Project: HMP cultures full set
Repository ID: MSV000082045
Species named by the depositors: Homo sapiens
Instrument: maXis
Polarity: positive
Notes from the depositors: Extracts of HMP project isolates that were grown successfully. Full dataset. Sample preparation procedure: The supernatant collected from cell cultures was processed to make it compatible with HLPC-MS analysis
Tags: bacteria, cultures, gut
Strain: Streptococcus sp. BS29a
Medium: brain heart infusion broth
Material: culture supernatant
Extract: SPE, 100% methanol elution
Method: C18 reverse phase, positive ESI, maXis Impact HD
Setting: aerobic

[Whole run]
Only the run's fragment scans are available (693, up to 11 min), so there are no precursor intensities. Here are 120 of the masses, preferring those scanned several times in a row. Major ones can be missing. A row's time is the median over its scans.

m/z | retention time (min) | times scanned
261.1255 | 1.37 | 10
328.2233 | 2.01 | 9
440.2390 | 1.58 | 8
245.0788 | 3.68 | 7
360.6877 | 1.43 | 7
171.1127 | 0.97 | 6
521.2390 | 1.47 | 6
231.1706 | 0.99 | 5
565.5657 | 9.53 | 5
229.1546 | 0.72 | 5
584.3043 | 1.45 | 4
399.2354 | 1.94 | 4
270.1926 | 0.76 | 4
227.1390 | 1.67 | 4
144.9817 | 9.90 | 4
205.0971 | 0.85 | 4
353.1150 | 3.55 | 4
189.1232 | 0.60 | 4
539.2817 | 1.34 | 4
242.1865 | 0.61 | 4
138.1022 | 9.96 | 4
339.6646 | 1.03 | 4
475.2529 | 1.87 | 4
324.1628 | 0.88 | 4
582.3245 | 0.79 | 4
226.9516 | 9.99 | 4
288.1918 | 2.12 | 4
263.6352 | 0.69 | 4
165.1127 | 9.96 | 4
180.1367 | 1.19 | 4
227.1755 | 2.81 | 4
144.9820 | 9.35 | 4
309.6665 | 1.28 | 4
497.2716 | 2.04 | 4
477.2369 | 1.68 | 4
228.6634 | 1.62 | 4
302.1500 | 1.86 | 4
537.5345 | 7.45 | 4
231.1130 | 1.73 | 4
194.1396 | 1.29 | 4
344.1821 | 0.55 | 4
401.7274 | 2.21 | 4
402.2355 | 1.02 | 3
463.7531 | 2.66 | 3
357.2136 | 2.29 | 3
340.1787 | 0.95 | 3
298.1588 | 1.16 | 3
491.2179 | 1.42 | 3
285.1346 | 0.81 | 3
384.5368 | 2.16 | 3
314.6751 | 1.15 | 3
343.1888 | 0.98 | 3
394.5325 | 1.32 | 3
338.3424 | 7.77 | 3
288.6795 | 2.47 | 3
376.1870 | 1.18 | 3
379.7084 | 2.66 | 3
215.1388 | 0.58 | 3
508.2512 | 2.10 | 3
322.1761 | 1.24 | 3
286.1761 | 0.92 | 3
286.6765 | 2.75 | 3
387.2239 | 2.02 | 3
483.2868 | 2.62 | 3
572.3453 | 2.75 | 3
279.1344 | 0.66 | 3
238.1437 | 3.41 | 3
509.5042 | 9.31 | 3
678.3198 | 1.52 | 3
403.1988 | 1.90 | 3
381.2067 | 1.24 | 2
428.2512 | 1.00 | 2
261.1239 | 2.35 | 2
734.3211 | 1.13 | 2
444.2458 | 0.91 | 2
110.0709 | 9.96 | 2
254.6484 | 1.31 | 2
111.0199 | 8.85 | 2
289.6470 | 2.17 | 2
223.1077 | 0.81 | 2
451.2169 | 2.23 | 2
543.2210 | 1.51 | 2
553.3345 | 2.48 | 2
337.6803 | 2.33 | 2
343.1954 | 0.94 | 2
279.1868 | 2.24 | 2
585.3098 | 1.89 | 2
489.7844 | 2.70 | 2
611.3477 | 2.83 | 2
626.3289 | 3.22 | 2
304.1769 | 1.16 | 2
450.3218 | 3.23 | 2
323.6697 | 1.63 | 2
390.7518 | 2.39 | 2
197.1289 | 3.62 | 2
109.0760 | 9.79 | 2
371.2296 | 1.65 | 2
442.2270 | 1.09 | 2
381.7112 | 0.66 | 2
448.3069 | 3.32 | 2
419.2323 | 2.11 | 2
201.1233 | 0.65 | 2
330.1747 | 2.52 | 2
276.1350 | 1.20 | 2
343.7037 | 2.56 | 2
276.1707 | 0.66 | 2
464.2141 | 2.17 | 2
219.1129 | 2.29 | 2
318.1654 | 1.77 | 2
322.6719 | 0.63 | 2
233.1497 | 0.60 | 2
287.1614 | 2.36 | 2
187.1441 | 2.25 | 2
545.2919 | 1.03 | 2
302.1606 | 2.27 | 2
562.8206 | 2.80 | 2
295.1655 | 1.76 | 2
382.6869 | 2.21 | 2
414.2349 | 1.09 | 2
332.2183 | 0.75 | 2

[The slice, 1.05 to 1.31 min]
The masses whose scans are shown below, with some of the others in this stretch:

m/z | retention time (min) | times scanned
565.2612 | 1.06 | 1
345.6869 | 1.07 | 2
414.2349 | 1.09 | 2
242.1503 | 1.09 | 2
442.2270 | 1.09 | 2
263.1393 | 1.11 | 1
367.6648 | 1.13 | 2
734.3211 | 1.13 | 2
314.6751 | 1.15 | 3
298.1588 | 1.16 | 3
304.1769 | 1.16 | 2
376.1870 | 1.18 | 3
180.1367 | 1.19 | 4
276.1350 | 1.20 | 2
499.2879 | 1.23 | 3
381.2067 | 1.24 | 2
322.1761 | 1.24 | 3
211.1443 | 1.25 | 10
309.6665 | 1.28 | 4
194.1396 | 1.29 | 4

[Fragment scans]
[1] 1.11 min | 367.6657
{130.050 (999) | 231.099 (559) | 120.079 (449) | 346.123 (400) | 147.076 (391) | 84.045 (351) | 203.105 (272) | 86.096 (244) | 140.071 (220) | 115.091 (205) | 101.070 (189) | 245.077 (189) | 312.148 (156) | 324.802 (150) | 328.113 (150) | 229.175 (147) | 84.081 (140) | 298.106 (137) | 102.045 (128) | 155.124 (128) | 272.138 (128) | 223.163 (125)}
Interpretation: Low-mass fragments fit 140.071 C7H10NO2+, 130.050 C5H8NO3+, 101.070 C4H9N2O+, 86.096 C5H12N+, 84.081 C5H10N+. Often a marker: 86.096 (leucine or isoleucine immonium); isomers are possible. No formula scored well. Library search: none.

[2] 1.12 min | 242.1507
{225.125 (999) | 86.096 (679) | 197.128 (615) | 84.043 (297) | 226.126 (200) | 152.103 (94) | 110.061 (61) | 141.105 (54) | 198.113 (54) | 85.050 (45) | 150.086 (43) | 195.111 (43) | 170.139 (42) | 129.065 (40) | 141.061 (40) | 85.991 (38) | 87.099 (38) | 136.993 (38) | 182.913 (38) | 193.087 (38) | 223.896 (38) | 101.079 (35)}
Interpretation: Composition C11H20N3O3+; not identified further. This scan alone may not settle the call.

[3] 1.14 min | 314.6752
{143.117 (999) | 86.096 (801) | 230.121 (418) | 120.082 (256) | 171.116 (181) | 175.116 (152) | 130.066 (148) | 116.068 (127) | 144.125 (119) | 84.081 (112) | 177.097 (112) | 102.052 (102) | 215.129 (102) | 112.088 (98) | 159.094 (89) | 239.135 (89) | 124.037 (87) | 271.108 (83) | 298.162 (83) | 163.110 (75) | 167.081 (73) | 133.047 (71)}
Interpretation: Low-mass fragments fit 86.096 C5H12N+, 84.081 C5H10N+. Often a marker: 86.096 (leucine or isoleucine immonium); isomers are possible. No formula scored well. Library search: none.

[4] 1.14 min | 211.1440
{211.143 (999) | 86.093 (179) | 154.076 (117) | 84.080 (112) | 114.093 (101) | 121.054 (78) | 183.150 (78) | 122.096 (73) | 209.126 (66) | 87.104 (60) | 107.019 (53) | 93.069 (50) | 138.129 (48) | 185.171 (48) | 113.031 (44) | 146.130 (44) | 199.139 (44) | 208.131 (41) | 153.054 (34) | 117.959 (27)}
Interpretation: Composition C11H19N2O2+; not identified further.

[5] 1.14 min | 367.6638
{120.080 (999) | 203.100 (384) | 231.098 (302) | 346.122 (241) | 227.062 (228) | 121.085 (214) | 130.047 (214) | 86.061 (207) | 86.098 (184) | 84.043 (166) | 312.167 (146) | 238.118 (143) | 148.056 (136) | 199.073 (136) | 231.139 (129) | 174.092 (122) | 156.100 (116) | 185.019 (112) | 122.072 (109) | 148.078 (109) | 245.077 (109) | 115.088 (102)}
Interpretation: Low-mass fragments fit 86.061 C4H8NO+. No formula scored well. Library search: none.

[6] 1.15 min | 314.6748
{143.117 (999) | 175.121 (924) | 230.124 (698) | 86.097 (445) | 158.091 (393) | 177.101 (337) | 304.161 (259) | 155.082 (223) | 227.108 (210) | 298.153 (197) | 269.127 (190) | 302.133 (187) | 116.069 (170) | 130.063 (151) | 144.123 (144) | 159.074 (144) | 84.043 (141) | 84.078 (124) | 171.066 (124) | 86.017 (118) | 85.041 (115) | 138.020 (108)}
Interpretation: Low-mass fragments fit 86.097 C5H12N+. Often a marker: 86.097 (leucine or isoleucine immonium); isomers are possible. No formula scored well. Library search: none.

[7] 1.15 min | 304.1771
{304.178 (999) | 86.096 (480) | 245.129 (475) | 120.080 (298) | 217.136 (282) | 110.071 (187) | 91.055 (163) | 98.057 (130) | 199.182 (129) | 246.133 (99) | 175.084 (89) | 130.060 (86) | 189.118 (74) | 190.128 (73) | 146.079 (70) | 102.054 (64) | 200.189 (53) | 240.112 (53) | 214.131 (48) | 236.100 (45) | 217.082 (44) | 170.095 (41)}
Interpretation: Low-mass fragments fit 102.054 C4H8NO2+, 91.055 C7H7+, 86.096 C5H12N+. Often a marker: 91.055 (benzyl or tropylium), 86.096 (leucine or isoleucine immonium); isomers are possible. No formula scored well. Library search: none.

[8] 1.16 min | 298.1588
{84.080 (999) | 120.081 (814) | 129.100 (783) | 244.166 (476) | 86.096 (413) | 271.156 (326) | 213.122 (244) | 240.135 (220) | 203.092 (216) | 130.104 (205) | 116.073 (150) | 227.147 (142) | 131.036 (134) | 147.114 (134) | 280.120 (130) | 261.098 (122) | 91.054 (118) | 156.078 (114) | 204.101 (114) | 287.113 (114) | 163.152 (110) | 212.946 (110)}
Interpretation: Low-mass fragments fit 91.054 C7H7+, 86.096 C5H12N+, 84.080 C5H10N+. Often a marker: 86.096 (leucine or isoleucine immonium), 84.080 (lysine or pipecolate immonium); isomers are possible. No formula scored well. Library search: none.

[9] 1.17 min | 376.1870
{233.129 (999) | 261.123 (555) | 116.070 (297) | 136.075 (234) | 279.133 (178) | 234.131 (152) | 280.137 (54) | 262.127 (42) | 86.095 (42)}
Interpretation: [M+H]+ of C19H25N3O5; probably Pro-Tyr-Pro, O=C(NC(Cc1ccc(O)cc1)C(=O)N1CCCC1C(=O)O)C1CCCN1 or a near isomer.
Peak assignments:
  279.133 C14H19N2O4+ loss of C5H7NO
  261.123 C14H17N2O3+ loss of C5H9NO2
  233.129 C13H17N2O2+ loss of C6H9NO3
  136.075 C8H10NO+
  116.070 C5H10NO2+
  86.095 C5H12N+

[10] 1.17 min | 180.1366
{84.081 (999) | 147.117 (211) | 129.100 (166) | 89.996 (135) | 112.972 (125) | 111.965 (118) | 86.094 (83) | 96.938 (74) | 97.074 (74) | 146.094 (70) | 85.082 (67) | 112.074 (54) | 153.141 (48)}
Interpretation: Low-mass fragments fit 147.117 C11H15+, 84.081 C5H10N+. Often a marker: 84.081 (lysine or pipecolate immonium); isomers are possible. No formula scored well. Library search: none.

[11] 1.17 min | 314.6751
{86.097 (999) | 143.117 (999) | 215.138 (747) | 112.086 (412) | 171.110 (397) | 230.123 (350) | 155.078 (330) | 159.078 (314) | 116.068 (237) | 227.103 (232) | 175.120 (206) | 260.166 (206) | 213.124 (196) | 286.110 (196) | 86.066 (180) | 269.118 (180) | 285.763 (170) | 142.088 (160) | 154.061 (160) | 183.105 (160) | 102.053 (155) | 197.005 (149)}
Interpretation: Low-mass fragments fit 102.053 C4H8NO2+, 86.097 C5H12N+. Often a marker: 86.097 (leucine or isoleucine immonium); isomers are possible. No formula scored well. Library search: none.

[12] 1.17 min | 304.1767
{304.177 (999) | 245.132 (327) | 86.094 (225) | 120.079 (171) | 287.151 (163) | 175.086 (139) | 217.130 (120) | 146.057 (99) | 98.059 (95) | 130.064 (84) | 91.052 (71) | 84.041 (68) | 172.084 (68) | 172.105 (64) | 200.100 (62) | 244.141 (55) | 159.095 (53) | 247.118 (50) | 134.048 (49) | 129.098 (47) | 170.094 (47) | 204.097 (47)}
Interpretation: Composition C15H22N5O2+; not identified further. This scan alone may not settle the call.

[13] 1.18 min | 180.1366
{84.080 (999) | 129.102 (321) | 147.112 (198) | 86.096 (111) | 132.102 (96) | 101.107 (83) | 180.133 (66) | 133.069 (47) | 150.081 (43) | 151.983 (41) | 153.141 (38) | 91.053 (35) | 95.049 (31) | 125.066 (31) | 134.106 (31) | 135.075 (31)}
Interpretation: Best ion formula, uncertain: C11H18NO+. This scan alone may not settle the call.
Peak assignments:
  86.096 C5H12N+ loss of C6H6O
  84.080 C5H10N+ loss of C6H8O

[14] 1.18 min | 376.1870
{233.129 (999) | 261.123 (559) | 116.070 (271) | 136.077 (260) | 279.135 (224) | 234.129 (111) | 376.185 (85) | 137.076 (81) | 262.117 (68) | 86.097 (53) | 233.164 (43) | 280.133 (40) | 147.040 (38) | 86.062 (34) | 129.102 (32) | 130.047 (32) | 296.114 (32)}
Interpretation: [M+H]+ of C19H25N3O5; probably Pro-Tyr-Pro, O=C(NC(Cc1ccc(O)cc1)C(=O)N1CCCC1C(=O)O)C1CCCN1 or a near isomer.
Peak assignments:
  376.185 C19H26N3O5+ (precursor)
  279.135 C17H17N3O+•
  262.117 C13H16N3O3+ loss of C6H10O2
  261.123 C14H17N2O3+ loss of C5H9NO2
  233.164 C14H21N2O+ loss of C5H5NO4
  233.129 C13H17N2O2+ loss of C6H9NO3
  116.070 C5H10NO2+
  86.097 C5H12N+

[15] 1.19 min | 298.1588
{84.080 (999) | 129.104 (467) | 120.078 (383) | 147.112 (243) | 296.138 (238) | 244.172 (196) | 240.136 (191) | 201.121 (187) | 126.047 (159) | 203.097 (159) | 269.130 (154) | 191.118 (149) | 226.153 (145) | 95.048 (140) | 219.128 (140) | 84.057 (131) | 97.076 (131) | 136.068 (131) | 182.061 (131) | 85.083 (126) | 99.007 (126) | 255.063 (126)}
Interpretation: Low-mass fragments fit 97.076 C5H9N2+, 84.080 C5H10N+. Often a marker: 84.080 (lysine or pipecolate immonium); isomers are possible. No formula scored well. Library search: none.

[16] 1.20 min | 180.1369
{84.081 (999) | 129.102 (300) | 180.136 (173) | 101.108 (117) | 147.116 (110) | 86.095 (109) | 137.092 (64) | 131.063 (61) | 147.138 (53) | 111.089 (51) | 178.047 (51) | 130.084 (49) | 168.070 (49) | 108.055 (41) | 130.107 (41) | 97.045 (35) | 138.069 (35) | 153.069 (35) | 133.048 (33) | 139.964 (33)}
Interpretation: Best ion formula, uncertain: C11H18NO+. This scan alone may not settle the call.
Peak assignments:
  180.136 C11H18NO+ (precursor)
  86.095 C5H12N+ loss of C6H6O
  84.081 C5H10N+ loss of C6H8O

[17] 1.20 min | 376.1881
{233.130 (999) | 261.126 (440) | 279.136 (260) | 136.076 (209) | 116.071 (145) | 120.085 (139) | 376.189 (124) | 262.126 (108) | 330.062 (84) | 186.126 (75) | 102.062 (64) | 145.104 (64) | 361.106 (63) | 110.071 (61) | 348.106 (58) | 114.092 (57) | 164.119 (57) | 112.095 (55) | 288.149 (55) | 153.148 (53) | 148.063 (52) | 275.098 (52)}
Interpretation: Composition C19H26N3O5+; not identified further. This scan alone may not settle the call.

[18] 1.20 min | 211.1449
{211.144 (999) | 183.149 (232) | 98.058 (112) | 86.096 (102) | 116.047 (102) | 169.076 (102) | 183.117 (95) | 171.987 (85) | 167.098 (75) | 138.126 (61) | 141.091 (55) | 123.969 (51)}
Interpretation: Best ion formula, uncertain: C11H19N2O2+. May be an in-source fragment.
Peak assignments:
  211.144 C11H19N2O2+ (precursor)
  183.149 C10H19N2O+ loss of CO
  141.091 C8H13O2+ loss of C3H6N2
  138.126 C9H16N+ loss of C2H3NO2
  98.058 C5H8NO+ loss of C6H11NO
  86.096 C5H12N+ loss of C6H7NO2

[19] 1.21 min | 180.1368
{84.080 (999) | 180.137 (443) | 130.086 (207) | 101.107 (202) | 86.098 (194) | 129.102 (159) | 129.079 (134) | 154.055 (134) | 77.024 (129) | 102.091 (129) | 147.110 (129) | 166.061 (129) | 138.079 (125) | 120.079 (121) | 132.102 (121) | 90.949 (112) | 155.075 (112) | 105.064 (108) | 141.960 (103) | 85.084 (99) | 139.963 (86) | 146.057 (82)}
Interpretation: Best ion formula, uncertain: C11H18NO+. This scan alone may not settle the call. Much of the strong signal is not assigned to this ion.

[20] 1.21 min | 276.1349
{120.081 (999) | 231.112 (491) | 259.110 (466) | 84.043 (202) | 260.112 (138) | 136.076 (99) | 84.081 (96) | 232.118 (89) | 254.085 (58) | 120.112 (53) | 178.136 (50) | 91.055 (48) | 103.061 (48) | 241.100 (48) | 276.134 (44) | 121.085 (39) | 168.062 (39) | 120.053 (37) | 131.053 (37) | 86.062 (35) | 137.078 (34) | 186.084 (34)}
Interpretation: C14H18N3O3+; most likely C14H17N3O3 as [M+H]+. No structure assigned. This scan alone may not settle the call.
Peak assignments:
  276.134 C14H18N3O3+ (precursor)
  231.112 C13H15N2O2+ loss of CH3NO
  91.055 C7H7+ loss of C7H11N3O3
  84.081 C5H10N+ loss of C9H8N2O3
  84.043 C4H6NO+ loss of C10H12N2O2

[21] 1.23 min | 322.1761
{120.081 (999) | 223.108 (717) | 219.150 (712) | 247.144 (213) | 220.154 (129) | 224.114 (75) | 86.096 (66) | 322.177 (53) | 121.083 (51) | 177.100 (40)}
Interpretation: [M+H]+ of C16H23N3O4; probably Val-Phe-Gly, CC(C)C(N)C(=O)NC(Cc1ccccc1)C(=O)NCC(=O)O or a near isomer.
Peak assignments:
  322.177 C16H24N3O4+ (precursor)
  247.144 C14H19N2O2+ loss of C2H5NO2
  223.108 C11H15N2O3+ loss of C5H9NO
  219.150 C13H19N2O+ loss of C3H5NO3
  177.100 C10H13N2O+ loss of C6H11NO3
  86.096 C5H12N+

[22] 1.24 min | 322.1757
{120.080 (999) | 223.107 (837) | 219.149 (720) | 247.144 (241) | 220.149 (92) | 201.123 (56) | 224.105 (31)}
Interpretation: [M+H]+ of C16H23N3O4; probably Val-Phe-Gly, CC(C)C(N)C(=O)NC(Cc1ccccc1)C(=O)NCC(=O)O or a near isomer.
Peak assignments:
  247.144 C14H19N2O2+ loss of C2H5NO2
  223.107 C11H15N2O3+ loss of C5H9NO
  219.149 C13H19N2O+ loss of C3H5NO3
  201.123 C9H17N2O3+ loss of C7H7NO

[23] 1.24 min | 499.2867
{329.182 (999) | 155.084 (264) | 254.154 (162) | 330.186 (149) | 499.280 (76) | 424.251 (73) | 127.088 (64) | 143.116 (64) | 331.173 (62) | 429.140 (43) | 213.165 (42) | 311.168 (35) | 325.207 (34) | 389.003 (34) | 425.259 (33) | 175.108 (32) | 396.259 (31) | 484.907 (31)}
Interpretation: Best ion formula, uncertain: C22H39N6O7+.
Peak assignments:
  499.280 C22H39N6O7+ (precursor)
  424.251 C20H34N5O5+ loss of C2H5NO2
  254.154 C17H20NO+
  155.084 C12H11+
  143.116 C7H15N2O+
Structure candidates for C22H38N6O7 [M+H]+, most likely first:
  0.15 CC(NC(=O)C(N)C(C)C)C(=O)N1CCCC1C(=O)NCC(=O)NC(C(=O)NCC(=O)O)C(C)C
  0.13 CCC(C)C(NC(=O)CN)C(=O)N1CCCC1C(=O)NCC(=O)NC(C(=O)NCC(=O)O)C(C)C
  0.06 Hexapeptide-12, CC(N)C(=O)N1CCCC1C(=O)NCC(=O)NC(C(=O)NCC(=O)NC(C(=O)O)C(C)C)C(C)C
  0.66 none of these

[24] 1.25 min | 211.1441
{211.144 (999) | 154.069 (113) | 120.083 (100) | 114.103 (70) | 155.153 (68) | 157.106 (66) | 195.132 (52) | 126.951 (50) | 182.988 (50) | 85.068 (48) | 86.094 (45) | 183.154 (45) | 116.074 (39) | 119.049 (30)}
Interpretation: Composition C11H19N2O2+; not identified further. This scan alone may not settle the call.

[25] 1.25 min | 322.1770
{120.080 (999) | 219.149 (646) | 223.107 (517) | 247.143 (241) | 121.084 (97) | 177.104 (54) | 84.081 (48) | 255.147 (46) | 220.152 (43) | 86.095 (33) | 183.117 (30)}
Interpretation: [M+H]+ of C16H23N3O4; probably Val-Phe-Gly, CC(C)C(N)C(=O)NC(Cc1ccccc1)C(=O)NCC(=O)O or a near isomer.
Peak assignments:
  247.143 C14H19N2O2+ loss of C2H5NO2
  223.107 C11H15N2O3+ loss of C5H9NO
  219.149 C13H19N2O+ loss of C3H5NO3
  84.081 C5H10N+

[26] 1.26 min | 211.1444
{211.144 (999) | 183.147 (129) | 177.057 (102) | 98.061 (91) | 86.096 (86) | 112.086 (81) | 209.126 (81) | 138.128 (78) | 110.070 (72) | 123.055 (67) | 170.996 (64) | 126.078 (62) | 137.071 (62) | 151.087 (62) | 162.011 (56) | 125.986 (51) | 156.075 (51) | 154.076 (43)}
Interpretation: C11H19N2O2+; most likely C11H18N2O2 as [M+H]+. No structure assigned.

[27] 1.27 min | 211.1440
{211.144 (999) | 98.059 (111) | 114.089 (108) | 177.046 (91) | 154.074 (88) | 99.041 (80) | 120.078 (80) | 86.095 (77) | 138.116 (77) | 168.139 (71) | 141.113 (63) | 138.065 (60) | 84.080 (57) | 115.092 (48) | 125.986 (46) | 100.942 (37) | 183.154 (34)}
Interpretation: Tentatively Cyclo(proline-leucine), CC(C)CC1NC(=O)C2CCCN2C1=O or a related isomer (C11H18N2O2, [M+H]+).

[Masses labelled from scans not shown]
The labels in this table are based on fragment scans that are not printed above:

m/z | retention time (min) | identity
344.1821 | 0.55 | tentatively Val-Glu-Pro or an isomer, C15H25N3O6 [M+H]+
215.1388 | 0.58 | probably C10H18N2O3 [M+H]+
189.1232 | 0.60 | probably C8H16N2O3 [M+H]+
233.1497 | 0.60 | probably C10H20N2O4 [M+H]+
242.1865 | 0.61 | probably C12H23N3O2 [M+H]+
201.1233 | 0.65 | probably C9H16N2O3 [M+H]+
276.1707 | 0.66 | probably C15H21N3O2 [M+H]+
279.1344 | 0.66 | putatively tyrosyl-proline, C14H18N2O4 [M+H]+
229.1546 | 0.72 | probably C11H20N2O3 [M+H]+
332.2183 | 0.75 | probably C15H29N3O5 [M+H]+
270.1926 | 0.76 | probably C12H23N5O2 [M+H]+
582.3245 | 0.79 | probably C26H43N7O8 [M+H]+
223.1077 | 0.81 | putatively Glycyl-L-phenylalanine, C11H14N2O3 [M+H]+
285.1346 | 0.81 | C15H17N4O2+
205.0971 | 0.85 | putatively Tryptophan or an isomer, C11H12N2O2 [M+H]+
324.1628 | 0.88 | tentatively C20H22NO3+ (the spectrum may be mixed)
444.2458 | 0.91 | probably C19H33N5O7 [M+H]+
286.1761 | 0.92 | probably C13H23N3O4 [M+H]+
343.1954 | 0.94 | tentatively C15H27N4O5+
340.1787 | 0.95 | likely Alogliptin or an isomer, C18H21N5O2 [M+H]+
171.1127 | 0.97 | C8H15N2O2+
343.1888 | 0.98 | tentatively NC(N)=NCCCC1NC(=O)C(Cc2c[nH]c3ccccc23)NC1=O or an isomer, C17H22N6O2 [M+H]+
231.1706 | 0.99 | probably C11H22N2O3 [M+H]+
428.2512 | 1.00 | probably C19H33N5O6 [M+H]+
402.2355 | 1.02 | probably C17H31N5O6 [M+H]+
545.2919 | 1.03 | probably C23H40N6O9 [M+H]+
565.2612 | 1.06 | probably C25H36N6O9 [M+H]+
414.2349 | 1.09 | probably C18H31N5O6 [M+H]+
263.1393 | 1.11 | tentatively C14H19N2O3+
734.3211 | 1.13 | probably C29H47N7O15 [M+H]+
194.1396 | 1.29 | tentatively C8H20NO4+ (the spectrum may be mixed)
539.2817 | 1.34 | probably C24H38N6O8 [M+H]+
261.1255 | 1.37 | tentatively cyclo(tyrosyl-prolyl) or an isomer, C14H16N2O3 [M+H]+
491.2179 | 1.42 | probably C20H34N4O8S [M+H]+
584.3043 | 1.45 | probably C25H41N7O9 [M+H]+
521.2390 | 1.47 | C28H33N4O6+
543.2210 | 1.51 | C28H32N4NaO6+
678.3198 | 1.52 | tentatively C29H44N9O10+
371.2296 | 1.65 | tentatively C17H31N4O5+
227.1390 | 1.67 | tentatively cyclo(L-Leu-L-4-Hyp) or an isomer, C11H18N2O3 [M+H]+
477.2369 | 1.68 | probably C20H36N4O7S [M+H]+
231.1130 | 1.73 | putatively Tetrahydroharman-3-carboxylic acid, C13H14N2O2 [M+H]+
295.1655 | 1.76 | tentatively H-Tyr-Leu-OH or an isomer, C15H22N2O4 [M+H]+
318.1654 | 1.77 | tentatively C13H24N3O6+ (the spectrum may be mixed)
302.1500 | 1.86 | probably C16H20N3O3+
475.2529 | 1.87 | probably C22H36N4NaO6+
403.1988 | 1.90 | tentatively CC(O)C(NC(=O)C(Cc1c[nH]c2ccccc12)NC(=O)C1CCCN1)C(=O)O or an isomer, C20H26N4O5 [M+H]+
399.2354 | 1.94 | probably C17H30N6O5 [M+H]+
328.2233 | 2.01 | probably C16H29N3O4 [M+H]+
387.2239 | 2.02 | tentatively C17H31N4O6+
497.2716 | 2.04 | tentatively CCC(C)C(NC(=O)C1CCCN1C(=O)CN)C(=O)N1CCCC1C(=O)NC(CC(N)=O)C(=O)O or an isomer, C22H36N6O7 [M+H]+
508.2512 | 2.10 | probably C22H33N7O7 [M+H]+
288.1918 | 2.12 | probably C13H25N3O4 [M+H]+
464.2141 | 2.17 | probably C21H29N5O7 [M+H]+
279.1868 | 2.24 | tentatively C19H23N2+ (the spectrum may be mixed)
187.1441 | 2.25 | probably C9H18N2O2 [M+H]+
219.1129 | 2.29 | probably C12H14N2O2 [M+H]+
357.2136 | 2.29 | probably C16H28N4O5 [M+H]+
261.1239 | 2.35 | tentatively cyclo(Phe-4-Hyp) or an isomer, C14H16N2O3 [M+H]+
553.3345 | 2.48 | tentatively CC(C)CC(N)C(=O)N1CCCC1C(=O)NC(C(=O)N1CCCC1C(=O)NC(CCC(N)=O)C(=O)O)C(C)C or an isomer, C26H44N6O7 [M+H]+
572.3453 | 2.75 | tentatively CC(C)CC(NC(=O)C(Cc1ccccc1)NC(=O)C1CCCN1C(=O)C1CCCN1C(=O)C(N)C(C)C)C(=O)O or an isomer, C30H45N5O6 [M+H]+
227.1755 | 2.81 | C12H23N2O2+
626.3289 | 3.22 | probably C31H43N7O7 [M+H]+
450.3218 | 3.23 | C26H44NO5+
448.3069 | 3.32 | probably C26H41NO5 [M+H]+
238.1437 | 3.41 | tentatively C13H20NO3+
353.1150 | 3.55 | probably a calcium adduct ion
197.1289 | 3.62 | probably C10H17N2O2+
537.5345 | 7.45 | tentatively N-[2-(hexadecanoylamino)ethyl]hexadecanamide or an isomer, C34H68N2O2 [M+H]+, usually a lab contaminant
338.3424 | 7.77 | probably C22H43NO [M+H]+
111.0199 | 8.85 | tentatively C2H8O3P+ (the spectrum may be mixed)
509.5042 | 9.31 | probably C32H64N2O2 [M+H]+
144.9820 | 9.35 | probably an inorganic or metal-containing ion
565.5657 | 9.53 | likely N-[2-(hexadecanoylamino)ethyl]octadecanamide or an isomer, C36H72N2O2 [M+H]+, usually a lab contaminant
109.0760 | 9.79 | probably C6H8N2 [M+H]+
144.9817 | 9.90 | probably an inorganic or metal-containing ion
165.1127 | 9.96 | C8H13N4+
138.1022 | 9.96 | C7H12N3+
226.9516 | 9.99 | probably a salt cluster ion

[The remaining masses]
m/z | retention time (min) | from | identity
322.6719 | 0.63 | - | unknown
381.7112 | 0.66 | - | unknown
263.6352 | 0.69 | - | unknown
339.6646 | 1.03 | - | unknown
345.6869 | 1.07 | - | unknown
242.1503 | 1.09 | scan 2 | probably C11H20N3O3+
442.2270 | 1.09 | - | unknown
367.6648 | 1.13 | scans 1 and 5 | unknown
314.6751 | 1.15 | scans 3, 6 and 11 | unknown
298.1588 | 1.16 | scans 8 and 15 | unknown
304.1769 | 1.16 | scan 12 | probably C15H22N5O2+
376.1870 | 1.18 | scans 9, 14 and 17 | likely Pro-Tyr-Pro or an isomer, C19H25N3O5 [M+H]+
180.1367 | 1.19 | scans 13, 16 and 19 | tentatively C11H18NO+
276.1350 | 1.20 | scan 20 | probably C14H17N3O3 [M+H]+
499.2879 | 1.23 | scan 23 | tentatively C22H39N6O7+
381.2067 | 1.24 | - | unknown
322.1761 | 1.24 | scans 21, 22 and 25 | likely Val-Phe-Gly or an isomer, C16H23N3O4 [M+H]+
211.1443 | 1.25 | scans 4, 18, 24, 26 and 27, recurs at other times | tentatively Cyclo(proline-leucine) or an isomer, C11H18N2O2 [M+H]+ (perhaps background, or a peak's tail)
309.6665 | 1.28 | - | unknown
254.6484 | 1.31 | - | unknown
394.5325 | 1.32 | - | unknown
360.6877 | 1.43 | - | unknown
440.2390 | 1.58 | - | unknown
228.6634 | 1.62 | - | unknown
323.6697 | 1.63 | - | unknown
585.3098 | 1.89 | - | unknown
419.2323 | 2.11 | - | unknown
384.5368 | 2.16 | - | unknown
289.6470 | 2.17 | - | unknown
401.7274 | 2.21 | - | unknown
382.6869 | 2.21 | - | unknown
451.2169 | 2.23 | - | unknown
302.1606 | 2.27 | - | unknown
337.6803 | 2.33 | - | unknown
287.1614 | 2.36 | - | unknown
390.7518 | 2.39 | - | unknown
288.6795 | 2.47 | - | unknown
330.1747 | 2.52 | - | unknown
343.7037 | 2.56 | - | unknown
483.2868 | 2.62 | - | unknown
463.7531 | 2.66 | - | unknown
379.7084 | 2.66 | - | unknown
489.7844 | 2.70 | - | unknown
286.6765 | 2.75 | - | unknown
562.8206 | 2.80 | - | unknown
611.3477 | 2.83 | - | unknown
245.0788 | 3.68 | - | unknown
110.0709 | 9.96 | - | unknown